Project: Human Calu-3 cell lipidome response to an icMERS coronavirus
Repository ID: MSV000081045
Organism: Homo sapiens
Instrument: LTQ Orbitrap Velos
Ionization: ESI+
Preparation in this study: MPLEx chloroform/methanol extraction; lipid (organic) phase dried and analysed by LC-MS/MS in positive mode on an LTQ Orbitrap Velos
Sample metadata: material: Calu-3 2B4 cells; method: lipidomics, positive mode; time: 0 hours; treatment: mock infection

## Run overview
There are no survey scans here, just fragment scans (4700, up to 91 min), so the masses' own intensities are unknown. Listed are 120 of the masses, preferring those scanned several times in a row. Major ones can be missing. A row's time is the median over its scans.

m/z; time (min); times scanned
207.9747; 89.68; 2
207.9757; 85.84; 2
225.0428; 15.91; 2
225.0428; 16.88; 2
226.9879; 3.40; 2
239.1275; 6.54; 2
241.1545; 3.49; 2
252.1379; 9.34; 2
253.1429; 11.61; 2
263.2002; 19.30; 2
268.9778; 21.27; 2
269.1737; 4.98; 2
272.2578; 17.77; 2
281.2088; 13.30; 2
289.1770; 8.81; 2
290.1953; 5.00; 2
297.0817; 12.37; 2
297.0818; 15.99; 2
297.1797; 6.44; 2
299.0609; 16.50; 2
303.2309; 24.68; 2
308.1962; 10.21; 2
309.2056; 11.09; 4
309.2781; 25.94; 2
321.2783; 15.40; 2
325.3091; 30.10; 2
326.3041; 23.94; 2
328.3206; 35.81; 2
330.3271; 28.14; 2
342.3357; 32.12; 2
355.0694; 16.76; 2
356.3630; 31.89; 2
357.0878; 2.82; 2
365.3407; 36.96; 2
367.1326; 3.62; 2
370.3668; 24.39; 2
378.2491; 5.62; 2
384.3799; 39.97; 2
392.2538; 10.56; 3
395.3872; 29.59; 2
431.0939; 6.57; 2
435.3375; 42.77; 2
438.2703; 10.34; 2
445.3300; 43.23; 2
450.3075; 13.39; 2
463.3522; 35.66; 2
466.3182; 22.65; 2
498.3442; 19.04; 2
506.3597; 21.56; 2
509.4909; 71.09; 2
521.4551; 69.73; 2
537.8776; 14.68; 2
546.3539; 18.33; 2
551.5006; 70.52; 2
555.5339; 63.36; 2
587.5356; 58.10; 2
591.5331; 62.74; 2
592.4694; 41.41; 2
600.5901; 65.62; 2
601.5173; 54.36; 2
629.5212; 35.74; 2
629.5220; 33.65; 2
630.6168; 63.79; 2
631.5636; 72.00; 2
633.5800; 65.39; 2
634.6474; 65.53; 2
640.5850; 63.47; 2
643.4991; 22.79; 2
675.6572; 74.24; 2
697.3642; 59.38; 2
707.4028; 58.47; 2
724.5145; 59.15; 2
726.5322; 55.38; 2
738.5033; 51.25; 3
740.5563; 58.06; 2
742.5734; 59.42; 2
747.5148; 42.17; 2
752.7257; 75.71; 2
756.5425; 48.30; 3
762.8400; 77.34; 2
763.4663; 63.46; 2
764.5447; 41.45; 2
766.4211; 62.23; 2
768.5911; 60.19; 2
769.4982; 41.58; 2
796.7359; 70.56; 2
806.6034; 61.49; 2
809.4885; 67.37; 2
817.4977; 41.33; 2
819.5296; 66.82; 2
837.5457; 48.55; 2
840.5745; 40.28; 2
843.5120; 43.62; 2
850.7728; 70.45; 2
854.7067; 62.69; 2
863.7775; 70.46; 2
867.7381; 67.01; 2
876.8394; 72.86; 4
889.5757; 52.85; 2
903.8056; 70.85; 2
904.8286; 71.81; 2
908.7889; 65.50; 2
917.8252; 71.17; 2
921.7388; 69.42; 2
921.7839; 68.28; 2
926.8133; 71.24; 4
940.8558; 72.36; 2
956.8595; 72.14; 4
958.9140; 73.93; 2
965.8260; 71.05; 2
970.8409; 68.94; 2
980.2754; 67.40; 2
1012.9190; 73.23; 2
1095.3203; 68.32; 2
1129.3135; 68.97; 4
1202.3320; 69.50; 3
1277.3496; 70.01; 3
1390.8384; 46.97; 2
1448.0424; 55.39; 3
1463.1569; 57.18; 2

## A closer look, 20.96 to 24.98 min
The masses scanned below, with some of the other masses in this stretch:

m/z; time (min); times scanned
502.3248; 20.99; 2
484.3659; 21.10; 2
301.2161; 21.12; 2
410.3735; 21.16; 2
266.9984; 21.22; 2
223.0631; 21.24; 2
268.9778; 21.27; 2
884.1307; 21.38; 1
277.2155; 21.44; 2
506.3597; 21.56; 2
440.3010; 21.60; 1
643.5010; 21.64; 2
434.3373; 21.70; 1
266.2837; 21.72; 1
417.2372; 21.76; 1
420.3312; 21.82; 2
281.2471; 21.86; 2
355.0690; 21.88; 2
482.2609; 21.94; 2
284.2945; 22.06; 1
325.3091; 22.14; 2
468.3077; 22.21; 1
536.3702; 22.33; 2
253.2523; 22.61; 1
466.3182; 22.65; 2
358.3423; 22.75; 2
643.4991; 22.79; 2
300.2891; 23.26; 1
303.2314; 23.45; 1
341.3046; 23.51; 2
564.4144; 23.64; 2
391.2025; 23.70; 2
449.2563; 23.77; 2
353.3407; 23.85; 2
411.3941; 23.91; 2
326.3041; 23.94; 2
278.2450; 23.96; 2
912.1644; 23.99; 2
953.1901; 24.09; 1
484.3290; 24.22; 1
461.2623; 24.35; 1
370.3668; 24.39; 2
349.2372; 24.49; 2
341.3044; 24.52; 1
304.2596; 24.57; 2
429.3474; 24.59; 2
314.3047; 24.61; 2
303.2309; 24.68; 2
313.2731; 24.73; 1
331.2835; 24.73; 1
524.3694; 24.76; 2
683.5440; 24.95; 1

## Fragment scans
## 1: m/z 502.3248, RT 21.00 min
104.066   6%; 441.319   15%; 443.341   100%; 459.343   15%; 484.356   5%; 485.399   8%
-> Ion formula C24H50NNaO6P+; adduct and structure open. This scan alone may not settle the call.

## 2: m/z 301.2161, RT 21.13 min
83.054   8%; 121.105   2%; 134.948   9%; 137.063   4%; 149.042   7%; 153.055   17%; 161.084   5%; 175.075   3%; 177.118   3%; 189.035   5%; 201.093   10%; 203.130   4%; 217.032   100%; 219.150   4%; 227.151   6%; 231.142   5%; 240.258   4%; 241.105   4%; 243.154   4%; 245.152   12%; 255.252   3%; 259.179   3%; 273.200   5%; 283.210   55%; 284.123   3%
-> Ion formula C20H29O2+; adduct and structure open. This scan alone may not settle the call. Some main peaks are unassigned, so the spectrum may be mixed.

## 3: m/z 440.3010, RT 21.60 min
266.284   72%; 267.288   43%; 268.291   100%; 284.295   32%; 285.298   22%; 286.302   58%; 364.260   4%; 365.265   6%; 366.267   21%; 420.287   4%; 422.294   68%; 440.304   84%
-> Tentative composition C21H45NO6P+. What was isolated is the M+2 isotope of that ion.

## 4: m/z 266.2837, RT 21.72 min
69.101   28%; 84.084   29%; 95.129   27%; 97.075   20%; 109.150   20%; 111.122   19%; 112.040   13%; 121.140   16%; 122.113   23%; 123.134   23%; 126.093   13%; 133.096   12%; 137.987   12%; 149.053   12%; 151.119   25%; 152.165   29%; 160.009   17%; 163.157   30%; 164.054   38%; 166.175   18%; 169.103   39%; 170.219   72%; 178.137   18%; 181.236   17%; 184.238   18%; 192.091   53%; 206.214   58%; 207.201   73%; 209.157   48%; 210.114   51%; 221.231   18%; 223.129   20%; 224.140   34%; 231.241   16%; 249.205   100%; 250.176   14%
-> Tentative composition C18H36N+. Some main peaks are unassigned, so the spectrum may be mixed.

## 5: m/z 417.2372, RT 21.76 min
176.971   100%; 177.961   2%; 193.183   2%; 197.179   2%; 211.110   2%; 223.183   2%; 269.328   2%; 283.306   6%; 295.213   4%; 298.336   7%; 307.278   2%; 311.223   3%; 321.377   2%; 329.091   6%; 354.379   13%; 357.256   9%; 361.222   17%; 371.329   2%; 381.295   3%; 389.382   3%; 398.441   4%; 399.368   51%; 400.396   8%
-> Tentative composition C19H39NaO6P+. This scan alone may not settle the call.

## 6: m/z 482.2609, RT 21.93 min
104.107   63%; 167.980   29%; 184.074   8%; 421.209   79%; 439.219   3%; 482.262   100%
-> Small ions: 104.107 C5H14NO+. Candidate ion formulas, none certain: C25H37N3NaO5+ 0.12. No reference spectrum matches.

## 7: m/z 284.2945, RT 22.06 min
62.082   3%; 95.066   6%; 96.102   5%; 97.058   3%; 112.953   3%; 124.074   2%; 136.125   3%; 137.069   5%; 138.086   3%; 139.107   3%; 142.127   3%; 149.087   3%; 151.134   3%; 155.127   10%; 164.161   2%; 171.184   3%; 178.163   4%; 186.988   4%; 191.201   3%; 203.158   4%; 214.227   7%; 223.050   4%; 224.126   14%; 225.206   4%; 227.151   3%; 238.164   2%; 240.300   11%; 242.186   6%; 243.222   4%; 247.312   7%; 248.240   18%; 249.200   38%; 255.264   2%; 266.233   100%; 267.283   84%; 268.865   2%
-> Tentative composition C18H38NO+. Some main peaks are unassigned, so the spectrum may be mixed.

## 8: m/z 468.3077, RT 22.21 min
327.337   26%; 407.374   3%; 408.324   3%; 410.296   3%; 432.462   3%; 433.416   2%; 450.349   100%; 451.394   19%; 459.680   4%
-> Tentative composition C22H47NO7P+. Some main peaks are unassigned, so the spectrum may be mixed.

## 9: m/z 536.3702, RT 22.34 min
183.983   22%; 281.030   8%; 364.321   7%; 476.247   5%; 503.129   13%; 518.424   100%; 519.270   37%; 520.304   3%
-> Ion formula C27H55NO7P+; adduct and structure open. This scan alone may not settle the call. Some main peaks are unassigned, so the spectrum may be mixed.

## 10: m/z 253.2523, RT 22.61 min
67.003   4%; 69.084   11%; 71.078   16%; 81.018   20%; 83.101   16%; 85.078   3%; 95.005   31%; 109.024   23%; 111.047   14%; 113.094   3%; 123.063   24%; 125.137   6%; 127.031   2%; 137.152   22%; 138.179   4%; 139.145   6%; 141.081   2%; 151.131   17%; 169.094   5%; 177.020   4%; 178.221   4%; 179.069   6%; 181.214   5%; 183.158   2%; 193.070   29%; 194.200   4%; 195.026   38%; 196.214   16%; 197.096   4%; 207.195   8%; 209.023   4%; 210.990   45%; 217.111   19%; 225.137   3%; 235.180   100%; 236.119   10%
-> Ion formula C17H33O+; adduct and structure open. This scan alone may not settle the call. Some main peaks are unassigned, so the spectrum may be mixed.

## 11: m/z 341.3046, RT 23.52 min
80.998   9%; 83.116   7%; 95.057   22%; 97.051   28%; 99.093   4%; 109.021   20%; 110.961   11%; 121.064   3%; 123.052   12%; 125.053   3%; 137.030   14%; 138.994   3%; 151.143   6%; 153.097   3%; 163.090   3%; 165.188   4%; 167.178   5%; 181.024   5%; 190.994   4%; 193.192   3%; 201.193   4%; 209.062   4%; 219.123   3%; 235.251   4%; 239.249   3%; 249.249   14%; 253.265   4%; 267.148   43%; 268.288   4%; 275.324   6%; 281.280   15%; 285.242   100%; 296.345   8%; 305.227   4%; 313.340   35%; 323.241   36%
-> Tentative composition C21H41O3+. Some main peaks are unassigned, so the spectrum may be mixed.

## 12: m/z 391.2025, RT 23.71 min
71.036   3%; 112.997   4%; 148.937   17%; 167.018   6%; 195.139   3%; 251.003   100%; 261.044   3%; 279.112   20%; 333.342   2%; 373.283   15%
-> Ion formula C22H32O4P+; adduct and structure open. This scan alone may not settle the call. Some main peaks are unassigned, so the spectrum may be mixed.

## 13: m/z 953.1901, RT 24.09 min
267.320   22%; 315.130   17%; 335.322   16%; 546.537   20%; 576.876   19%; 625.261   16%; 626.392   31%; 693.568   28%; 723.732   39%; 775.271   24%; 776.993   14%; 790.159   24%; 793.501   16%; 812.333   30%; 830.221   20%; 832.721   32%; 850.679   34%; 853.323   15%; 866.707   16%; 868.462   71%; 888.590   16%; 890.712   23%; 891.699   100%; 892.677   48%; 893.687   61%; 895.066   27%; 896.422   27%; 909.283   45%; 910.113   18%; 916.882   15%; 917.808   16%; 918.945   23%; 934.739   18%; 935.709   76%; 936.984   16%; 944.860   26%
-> Tentative composition C29H48N8O20P3S+. Another ion of the same compound would help confirm this. Some main peaks are unassigned, so the spectrum may be mixed.

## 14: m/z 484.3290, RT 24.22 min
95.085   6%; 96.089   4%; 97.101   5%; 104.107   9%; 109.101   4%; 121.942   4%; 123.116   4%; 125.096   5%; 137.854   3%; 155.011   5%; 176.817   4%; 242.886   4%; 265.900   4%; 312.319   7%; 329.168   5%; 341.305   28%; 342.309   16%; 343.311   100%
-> Neutral losses: C2H8NO4P to 343.311. Small ions: 104.107 C5H14NO+, 97.101 C7H13+, 95.085 C7H11+. No formula scored well. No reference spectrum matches.

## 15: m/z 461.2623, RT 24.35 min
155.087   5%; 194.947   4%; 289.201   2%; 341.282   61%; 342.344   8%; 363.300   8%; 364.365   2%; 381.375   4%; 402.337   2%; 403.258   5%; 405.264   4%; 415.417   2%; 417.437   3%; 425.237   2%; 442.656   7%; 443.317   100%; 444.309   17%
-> Ion formula C21H43NaO7P+; adduct and structure open. This scan alone may not settle the call.

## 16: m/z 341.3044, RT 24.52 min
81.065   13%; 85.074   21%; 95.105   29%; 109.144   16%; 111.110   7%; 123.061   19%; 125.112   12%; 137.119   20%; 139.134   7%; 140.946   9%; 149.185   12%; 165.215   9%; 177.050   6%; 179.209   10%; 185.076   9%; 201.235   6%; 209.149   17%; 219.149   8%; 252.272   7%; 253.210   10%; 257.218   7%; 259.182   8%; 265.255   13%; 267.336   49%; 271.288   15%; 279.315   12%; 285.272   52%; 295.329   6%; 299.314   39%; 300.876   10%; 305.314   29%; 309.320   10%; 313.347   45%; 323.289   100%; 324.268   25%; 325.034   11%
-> Tentative composition C21H41O3+. This scan alone may not settle the call.

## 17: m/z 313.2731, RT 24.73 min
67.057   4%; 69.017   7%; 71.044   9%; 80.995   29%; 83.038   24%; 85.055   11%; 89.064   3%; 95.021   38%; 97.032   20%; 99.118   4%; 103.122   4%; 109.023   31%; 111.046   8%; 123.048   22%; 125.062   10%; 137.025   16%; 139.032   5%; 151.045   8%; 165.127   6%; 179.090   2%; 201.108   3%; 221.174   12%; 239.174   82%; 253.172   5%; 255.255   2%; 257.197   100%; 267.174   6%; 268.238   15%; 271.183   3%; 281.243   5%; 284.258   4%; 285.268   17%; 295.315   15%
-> Ion formula C19H37O3+; adduct and structure open. This scan alone may not settle the call. Some main peaks are unassigned, so the spectrum may be mixed.

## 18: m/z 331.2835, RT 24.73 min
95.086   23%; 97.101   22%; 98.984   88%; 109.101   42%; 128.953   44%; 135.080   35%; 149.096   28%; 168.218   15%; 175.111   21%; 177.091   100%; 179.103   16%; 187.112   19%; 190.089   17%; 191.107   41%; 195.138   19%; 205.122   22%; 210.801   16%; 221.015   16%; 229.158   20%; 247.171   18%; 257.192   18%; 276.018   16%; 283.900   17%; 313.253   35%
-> Tentative composition C19H39O4+.

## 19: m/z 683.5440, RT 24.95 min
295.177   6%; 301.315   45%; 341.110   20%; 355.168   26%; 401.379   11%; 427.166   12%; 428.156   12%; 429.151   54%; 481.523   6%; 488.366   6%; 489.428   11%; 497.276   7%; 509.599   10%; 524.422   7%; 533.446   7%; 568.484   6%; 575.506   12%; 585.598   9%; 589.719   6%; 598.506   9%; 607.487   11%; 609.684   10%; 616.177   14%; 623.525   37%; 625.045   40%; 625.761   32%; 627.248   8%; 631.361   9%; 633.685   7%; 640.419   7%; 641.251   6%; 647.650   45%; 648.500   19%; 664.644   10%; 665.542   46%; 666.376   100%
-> Tentative composition C40H75O8+. Some main peaks are unassigned, so the spectrum may be mixed.

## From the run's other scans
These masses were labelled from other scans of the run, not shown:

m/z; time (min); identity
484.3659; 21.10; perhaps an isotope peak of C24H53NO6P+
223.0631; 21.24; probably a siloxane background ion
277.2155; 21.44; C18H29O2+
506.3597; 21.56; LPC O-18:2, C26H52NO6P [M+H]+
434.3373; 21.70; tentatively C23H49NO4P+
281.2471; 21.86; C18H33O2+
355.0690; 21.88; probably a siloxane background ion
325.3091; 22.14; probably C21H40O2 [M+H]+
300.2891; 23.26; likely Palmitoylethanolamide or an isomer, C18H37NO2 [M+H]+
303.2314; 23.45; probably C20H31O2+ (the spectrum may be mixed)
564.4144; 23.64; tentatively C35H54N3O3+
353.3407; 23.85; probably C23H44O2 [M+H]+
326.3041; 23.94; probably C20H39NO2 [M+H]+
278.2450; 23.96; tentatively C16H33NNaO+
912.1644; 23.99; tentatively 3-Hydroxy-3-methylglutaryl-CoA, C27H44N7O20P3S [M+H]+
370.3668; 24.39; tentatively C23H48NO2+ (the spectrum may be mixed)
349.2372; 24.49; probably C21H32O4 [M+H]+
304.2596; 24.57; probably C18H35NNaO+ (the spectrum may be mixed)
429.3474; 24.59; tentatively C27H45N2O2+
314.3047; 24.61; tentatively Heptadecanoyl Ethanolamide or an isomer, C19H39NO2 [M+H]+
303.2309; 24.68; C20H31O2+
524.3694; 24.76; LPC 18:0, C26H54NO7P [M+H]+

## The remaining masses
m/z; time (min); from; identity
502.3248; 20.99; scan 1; probably C24H50NNaO6P+
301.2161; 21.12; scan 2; probably C20H29O2+ (the spectrum may be mixed)
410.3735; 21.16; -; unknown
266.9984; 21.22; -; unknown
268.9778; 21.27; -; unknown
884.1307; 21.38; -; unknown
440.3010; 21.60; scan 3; perhaps an isotope peak of C21H45NO6P+
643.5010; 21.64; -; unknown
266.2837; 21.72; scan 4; tentatively C18H36N+ (the spectrum may be mixed)
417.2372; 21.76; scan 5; tentatively C19H39NaO6P+
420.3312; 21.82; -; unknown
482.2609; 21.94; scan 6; unknown
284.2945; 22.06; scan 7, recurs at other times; tentatively C18H38NO+ (the spectrum may be mixed) (perhaps background, or a peak's tail)
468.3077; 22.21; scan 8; tentatively C22H47NO7P+ (the spectrum may be mixed)
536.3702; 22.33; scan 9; probably C27H55NO7P+ (the spectrum may be mixed)
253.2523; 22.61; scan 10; probably C17H33O+ (the spectrum may be mixed)
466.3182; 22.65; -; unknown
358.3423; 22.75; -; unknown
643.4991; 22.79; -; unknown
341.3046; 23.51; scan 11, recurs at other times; tentatively C21H41O3+ (the spectrum may be mixed) (perhaps background, or a peak's tail)
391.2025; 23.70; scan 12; probably C22H32O4P+ (the spectrum may be mixed)
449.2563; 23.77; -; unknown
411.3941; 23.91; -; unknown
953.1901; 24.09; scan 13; tentatively C29H48N8O20P3S+ (the spectrum may be mixed)
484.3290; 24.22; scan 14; unknown
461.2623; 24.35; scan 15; probably C21H43NaO7P+
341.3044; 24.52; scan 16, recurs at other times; tentatively C21H41O3+ (perhaps background, or a peak's tail)
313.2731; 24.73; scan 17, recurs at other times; probably C19H37O3+ (the spectrum may be mixed) (perhaps background, or a peak's tail)
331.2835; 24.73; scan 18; tentatively C19H39O4+
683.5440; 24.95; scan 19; tentatively C40H75O8+ (the spectrum may be mixed)